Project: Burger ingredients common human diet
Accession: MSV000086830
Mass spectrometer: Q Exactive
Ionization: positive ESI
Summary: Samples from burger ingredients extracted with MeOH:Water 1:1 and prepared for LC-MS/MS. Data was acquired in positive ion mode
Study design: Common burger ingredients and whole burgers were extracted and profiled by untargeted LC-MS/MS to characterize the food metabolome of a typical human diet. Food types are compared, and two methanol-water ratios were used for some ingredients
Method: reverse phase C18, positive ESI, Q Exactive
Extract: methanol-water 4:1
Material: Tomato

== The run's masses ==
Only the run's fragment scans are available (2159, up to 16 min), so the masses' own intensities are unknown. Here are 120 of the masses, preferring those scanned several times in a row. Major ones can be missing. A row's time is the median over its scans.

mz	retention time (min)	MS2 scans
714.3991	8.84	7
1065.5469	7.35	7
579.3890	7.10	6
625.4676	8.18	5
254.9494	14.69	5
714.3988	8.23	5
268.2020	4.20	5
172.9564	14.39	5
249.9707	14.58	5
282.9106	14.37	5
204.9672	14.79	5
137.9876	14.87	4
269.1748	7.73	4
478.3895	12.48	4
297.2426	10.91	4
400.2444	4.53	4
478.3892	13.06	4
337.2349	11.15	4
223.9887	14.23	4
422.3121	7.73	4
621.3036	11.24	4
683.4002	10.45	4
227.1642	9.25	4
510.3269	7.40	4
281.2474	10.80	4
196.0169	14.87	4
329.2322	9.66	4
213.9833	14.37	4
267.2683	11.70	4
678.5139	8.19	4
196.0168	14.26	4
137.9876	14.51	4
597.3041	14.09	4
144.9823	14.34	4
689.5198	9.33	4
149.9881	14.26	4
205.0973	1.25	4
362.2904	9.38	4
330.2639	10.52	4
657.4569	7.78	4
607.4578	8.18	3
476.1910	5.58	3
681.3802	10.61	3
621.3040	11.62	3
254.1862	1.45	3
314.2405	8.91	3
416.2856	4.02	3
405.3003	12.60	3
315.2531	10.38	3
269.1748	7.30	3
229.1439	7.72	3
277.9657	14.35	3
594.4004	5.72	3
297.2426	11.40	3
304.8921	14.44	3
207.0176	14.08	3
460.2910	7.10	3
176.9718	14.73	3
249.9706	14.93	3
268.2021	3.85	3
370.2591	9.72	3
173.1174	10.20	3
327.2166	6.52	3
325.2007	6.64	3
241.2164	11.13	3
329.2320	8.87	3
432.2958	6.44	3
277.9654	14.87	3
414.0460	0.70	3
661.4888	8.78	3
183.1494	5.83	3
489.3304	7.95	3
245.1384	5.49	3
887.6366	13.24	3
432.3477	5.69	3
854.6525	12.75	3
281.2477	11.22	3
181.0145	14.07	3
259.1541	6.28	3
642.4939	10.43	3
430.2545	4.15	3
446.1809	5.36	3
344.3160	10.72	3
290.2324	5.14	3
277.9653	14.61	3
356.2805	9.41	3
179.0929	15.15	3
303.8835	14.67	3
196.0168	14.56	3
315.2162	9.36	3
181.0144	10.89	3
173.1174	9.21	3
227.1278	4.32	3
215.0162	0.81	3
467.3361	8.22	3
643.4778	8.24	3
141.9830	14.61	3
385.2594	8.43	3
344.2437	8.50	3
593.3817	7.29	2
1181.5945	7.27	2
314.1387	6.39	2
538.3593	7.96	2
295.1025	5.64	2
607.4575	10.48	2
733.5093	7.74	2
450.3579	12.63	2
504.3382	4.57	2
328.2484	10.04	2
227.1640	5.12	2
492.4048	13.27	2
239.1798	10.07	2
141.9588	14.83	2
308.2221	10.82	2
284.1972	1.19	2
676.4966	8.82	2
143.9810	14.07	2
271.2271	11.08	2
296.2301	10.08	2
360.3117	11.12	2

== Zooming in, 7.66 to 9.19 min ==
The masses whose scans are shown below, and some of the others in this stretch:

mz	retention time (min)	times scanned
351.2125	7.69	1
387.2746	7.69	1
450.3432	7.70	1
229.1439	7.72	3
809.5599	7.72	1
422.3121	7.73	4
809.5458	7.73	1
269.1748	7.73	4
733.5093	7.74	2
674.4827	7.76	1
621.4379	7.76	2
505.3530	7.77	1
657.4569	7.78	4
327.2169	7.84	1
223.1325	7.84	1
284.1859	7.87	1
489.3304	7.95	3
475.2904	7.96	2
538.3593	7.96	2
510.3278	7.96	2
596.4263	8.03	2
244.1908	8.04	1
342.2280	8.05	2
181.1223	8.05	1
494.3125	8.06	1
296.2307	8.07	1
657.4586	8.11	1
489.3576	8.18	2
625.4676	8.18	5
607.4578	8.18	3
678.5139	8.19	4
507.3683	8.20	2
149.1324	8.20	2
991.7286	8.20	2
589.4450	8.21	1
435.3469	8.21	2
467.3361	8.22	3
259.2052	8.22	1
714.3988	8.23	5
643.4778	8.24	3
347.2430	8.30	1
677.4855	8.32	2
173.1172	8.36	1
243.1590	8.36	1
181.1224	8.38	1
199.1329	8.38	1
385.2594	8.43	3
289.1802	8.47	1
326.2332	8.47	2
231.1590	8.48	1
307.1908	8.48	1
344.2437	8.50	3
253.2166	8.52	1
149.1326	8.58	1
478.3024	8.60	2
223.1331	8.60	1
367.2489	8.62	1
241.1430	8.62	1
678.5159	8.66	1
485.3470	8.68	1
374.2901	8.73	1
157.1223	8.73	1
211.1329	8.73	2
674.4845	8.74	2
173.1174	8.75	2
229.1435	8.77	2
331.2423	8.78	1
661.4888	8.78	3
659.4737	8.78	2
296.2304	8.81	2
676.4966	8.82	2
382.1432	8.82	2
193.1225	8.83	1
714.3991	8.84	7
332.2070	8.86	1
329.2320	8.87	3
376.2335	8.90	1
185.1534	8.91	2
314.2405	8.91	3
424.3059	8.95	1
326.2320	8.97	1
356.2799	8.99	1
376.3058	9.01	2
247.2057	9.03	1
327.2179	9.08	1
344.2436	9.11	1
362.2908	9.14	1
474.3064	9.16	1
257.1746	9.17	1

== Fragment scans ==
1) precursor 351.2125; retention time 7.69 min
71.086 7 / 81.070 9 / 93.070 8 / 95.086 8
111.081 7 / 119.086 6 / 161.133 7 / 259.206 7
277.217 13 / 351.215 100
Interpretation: By mass alone: 161.133 C12H17+, 95.086 C7H11+, 93.070 C7H9+, 81.070 C6H9+, 71.086 C5H11+.

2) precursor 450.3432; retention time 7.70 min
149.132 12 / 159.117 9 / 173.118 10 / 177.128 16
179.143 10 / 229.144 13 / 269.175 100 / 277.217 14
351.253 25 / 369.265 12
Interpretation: Ranked ion formulas (unconfirmed): C23H48NO7+ 0.40. By mass alone: 173.118 C9H17O3+, 159.117 C12H15+, 149.132 C11H17+.

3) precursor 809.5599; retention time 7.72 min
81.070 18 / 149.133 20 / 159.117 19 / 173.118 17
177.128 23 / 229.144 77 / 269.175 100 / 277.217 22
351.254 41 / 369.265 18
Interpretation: By mass alone: 173.118 C9H17O3+, 159.117 C12H15+, 149.133 C11H17+, 81.070 C6H9+.

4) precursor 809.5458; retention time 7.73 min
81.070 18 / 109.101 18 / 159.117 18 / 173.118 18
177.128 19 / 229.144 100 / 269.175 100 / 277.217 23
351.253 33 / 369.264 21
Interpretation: By mass alone: 173.118 C9H17O3+, 159.117 C12H15+, 109.101 C8H13+, 81.070 C6H9+.

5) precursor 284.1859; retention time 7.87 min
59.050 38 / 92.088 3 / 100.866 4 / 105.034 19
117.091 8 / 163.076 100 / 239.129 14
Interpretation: Best ion formula, uncertain: C15H26NO4+. Some main peaks are unassigned, so the spectrum may be mixed.

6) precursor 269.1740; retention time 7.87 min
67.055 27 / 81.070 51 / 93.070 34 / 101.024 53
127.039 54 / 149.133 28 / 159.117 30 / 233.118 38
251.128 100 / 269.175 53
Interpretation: Ion formula C15H25O4+; adduct and structure open.

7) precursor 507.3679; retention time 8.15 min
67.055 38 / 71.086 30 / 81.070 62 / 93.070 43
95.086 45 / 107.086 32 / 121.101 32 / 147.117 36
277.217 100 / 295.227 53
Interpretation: Ion formula C30H51O6+; adduct and structure open.

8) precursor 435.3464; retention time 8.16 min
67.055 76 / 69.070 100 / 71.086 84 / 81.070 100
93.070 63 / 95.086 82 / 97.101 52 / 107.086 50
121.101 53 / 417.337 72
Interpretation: Assigned ions: 95.086 C7H11+, 81.070 C6H9+, 71.086 C5H11+, 69.070 C5H9+. Ion formula C27H47O4+; adduct and structure open.

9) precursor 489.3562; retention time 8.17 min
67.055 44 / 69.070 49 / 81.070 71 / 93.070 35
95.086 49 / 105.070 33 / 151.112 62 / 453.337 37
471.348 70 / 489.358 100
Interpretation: Ion formula C30H49O5+; adduct and structure open.

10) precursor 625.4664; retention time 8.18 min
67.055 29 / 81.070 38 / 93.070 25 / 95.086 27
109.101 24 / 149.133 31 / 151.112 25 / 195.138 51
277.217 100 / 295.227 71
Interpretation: Peaks explained: 295.227 C18H31O3+, 277.217 C18H29O2+, 195.138 C12H19O2+. Ion formula C36H65O8+; adduct and structure open.

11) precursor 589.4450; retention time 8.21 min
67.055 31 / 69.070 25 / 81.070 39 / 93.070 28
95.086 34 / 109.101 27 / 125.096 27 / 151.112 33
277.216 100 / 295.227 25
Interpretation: Ion formula C36H61O6+; adduct and structure open.

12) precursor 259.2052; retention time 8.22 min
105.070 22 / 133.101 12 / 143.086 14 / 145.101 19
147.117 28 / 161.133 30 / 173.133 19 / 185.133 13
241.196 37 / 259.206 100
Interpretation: Peaks explained: 241.196 C18H25+, 173.133 C13H17+, 161.133 C12H17+, 147.117 C11H15+, 145.101 C11H13+, 105.070 C8H9+. Ion formula C18H27O+; adduct and structure open.

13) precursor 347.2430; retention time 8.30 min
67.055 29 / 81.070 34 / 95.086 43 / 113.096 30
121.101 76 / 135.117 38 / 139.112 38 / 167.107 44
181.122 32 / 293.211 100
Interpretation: Assigned ions: 293.211 C18H29O3+, 167.107 C10H15O2+, 95.086 C7H11+. Ion C18H35O6+, likely [M+H]+ of C18H34O6; structure open. Class: Fatty Acyls.

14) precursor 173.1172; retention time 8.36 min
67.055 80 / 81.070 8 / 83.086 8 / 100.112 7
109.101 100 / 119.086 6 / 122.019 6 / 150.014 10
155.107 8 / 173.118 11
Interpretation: Ion formula C9H17O3+; adduct and structure open.

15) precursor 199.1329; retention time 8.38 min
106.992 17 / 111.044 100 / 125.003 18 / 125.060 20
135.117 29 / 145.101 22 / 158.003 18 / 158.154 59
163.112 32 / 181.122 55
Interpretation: Ion C11H19O3+, likely [M+H]+ of C11H18O3; structure open.

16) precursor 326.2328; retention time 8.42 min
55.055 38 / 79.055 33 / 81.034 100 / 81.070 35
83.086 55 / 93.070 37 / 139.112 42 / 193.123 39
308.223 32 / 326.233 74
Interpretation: Assigned ions: 193.123 C12H17O2+, 139.112 C9H15O+, 83.086 C6H11+, 81.034 C5H5O+. Best ion formula, uncertain: C18H32NO4+.

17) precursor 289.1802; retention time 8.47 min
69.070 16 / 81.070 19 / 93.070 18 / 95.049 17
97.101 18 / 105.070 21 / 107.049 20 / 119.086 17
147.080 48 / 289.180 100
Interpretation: Ion formula C18H25O3+; adduct and structure open.

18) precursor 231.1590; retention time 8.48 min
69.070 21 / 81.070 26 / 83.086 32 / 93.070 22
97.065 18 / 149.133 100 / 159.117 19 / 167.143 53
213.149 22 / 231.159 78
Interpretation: Ion C12H23O4+, likely [M+H]+ of C12H22O4; structure open. Class: Fatty Acyls.
Ranked candidates for C12H22O4 [M+H]+:
- 0.39 Dodecanedioic acid, O=C(O)CCCCCCCCCCC(=O)O
- 0.61 not listed

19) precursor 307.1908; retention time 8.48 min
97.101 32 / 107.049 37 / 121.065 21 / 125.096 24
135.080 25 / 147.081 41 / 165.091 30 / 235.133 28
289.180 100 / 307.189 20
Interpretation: Assigned ions: 289.180 C18H25O3+, 147.081 C10H11O+, 107.049 C7H7O+. A weak lead: FA 18:5;O2, C18H26O4, [M+H]+.

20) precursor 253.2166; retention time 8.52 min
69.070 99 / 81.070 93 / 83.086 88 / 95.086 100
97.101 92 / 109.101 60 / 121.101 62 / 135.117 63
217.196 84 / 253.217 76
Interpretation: Assigned product ions: 95.086 C7H11+, 81.070 C6H9+, 69.070 C5H9+. Ion formula C16H29O2+; adduct and structure open.

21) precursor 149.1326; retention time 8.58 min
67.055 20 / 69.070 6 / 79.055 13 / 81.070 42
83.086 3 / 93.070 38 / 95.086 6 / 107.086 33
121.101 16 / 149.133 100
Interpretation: Assigned product ions: 93.070 C7H9+, 81.070 C6H9+. Ion formula C11H17+; adduct and structure open.

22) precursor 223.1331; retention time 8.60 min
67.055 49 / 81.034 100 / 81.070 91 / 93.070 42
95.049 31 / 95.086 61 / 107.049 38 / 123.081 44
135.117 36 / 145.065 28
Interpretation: Fragment formulas: 123.081 C8H11O+, 95.086 C7H11+, 93.070 C7H9+, 81.070 C6H9+, 81.034 C5H5O+, 67.055 C5H7+. Ion formula C13H19O3+; adduct and structure open.

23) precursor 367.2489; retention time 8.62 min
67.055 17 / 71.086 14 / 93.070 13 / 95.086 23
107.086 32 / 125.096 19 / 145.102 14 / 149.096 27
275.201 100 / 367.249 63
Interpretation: Peaks explained: 275.201 C18H27O2+, 107.086 C8H11+. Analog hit: FA 18:2;O3 | [M+H-H2O]+ | delta +56.0262 | +C3H4O. Ion formula C21H35O5+. The link is tentative.

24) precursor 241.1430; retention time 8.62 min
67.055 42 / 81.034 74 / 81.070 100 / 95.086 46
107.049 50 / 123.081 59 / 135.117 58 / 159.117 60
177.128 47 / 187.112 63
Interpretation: A weak lead: FA 13:3;O2, C13H20O4, [M+H]+.

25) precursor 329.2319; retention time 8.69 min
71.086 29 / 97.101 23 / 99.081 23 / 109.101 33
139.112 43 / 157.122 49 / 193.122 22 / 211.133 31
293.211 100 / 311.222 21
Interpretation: Assigned ions: 293.211 C18H29O3+, 157.122 C9H17O2+, 139.112 C9H15O+. Ion formula C18H33O5+; adduct and structure open.

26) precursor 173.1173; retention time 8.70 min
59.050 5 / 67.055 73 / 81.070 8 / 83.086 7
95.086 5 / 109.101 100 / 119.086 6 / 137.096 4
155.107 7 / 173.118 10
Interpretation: Assigned product ions: 109.101 C8H13+, 67.055 C5H7+. Ion formula C9H17O3+; adduct and structure open.

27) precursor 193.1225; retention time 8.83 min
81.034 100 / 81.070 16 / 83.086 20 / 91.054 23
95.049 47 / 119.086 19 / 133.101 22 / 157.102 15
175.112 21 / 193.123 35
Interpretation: Ion formula C12H17O2+; adduct and structure open.

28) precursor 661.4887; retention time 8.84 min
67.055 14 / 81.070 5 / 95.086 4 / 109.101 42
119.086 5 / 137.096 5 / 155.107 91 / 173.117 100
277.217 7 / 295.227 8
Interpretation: Assigned ions: 173.117 C9H17O3+, 155.107 C9H15O2+, 109.101 C8H13+, 67.055 C5H7+. Ion formula C36H69O10+; adduct and structure open.

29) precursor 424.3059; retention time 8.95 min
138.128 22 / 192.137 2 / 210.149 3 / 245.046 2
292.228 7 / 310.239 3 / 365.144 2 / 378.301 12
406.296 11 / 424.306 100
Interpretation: Ion formula C24H42NO5+; adduct and structure open.

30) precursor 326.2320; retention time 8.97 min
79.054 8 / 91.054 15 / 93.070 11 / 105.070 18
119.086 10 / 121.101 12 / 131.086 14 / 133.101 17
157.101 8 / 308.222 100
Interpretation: Ion formula C18H32NO4+; adduct and structure open.

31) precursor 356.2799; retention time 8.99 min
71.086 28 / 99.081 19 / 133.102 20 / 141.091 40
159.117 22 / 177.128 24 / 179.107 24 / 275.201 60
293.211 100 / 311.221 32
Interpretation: Assigned ions: 311.221 C18H31O4+, 293.211 C18H29O3+, 275.201 C18H27O2+, 179.107 C11H15O2+, 141.091 C8H13O2+, 71.086 C5H11+. Ion formula C20H38NO4+; adduct and structure open.

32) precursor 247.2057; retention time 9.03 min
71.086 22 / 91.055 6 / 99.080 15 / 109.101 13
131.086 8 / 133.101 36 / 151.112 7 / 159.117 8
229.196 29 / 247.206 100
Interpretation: Ion formula C17H27O+; adduct and structure open.

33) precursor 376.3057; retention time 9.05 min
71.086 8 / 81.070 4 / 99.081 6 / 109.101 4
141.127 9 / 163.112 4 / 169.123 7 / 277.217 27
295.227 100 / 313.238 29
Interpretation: Ion C20H42NO5+, likely [M+NH4]+ of C20H38O5; structure open. Class: Fatty Acyls.

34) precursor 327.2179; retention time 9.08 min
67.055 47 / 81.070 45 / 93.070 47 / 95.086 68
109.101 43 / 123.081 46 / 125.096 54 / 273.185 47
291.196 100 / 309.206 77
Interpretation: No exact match. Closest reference: FA 18:2;O3 ([M+H-2H2O]+ 293.2111), shifted by +34.0055 (+H2O2). That gives C18H31O5+. Most simply two hydroxyls across a double bond, position undetermined. The link is tentative.

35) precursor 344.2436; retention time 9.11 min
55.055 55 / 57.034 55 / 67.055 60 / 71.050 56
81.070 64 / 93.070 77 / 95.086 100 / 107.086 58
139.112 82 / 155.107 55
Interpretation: Best ion formula, uncertain: C18H34NO5+. This ion alone may not settle the call.

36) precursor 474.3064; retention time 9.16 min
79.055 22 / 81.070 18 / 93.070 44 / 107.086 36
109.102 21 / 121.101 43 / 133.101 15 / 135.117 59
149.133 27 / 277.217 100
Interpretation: Ion C24H44NO8+, likely [M+NH4]+ of C24H40O8; structure open.

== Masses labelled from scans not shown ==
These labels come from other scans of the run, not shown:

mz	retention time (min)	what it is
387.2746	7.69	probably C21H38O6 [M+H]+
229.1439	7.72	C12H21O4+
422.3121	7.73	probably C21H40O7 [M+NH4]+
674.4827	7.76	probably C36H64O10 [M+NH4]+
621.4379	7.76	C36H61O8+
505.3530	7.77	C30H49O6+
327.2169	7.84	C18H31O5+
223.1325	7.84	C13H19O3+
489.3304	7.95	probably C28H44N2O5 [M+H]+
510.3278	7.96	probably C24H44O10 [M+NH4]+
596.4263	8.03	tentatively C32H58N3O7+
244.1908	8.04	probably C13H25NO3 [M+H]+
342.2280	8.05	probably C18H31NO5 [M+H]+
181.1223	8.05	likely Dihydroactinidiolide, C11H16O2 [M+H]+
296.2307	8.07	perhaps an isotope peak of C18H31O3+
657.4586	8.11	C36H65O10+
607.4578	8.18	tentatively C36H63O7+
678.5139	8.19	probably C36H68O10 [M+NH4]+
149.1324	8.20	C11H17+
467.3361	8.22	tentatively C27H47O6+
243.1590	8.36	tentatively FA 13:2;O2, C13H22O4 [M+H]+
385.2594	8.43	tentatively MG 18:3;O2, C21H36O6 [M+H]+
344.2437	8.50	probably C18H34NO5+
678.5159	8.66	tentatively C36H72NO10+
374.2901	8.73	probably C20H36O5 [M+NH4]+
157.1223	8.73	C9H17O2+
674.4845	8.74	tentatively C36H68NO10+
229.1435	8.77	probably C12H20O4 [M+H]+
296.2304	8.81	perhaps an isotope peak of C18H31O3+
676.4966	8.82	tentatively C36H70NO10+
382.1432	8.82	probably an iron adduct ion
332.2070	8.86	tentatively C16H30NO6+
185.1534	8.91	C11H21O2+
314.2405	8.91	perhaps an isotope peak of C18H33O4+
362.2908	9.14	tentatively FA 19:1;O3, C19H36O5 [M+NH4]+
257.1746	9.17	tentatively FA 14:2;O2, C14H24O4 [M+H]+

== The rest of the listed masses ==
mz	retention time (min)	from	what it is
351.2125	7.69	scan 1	unknown
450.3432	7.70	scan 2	unknown
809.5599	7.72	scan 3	unknown
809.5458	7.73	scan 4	unknown
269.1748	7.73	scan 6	C15H25O4+
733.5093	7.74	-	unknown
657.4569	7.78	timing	probably [M+H]+ of the molecule that gives 674.4827 (C36H64O10)
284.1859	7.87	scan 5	tentatively C15H26NO4+ (the spectrum may be mixed)
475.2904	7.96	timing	probably [M+H-H2O]+ of the molecule that gives 510.3278 (C24H44O10)
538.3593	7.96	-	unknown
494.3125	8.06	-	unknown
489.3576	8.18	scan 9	C30H49O5+
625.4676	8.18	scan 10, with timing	probably [M+H-2H2O]+ of the molecule that gives 678.5139 (C36H68O10)
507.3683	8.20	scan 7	C30H51O6+
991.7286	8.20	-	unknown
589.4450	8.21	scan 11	C36H61O6+
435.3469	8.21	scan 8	C27H47O4+
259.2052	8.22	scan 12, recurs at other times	C18H27O+ (perhaps background, or a peak's tail)
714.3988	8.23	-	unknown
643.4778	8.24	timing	probably [M+H-H2O]+ of the molecule that gives 678.5139 (C36H68O10)
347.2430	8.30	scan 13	probably C18H34O6 [M+H]+
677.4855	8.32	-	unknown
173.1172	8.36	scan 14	C9H17O3+
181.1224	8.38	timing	probably [M+H-H2O]+ of the molecule that gives 199.1329 (C11H18O3)
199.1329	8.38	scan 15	probably C11H18O3 [M+H]+
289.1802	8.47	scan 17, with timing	probably [M+H-H2O]+ of the molecule that gives 307.1908 (tentatively FA 18:5;O2)
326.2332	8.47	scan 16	tentatively C18H32NO4+
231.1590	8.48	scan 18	probably C12H22O4 [M+H]+
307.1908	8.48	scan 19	tentatively FA 18:5;O2, C18H26O4 [M+H]+
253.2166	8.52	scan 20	C16H29O2+
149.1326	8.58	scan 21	C11H17+
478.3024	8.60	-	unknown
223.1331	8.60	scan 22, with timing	probably [M+H-H2O]+ of the molecule that gives 241.1430 (tentatively FA 13:3;O2)
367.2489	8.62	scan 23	C21H35O5+
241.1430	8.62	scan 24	tentatively FA 13:3;O2, C13H20O4 [M+H]+
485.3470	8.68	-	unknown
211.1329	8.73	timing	probably [M+H-H2O]+ of the molecule that gives 229.1435 (C12H20O4)
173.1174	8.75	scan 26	C9H17O3+
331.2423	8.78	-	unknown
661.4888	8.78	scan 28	C36H69O10+
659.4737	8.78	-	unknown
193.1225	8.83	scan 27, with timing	probably [M+H-2H2O]+ of the molecule that gives 229.1435 (C12H20O4)
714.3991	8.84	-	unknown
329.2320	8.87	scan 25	C18H33O5+
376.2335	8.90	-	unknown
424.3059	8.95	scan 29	C24H42NO5+
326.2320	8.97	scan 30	C18H32NO4+
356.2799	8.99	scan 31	C20H38NO4+
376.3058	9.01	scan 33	probably C20H38O5 [M+NH4]+
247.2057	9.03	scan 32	C17H27O+
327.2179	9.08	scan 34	C18H31O5+
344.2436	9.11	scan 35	tentatively C18H34NO5+
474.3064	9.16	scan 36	probably C24H40O8 [M+NH4]+

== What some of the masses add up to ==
- At 7.76 min, 2 masses probably come from one molecule, C36H64O10: 674.4827 [M+NH4]+ and 657.4569 [M+H]+.
- At 7.96 min, 2 masses probably come from one molecule, C24H44O10: 510.3278 [M+NH4]+ and 475.2904 [M+H-H2O]+.
- At 8.19 min, 3 masses probably come from one molecule, C36H68O10: 678.5139 [M+NH4]+, 643.4778 [M+H-H2O]+ and 625.4676 [M+H-2H2O]+.
- At 8.38 min, 2 masses probably come from one molecule, C11H18O3: 199.1329 [M+H]+ and 181.1224 [M+H-H2O]+.
- At 8.48 min, 2 masses probably come from one molecule, tentatively FA 18:5;O2 (C18H26O4): 307.1908 [M+H]+ and 289.1802 [M+H-H2O]+.
- At 8.62 min, 2 masses probably come from one molecule, tentatively FA 13:3;O2 (C13H20O4): 241.1430 [M+H]+ and 223.1331 [M+H-H2O]+.
- At 8.77 min, 3 masses probably come from one molecule, C12H20O4: 229.1435 [M+H]+, 211.1329 [M+H-H2O]+ and 193.1225 [M+H-2H2O]+.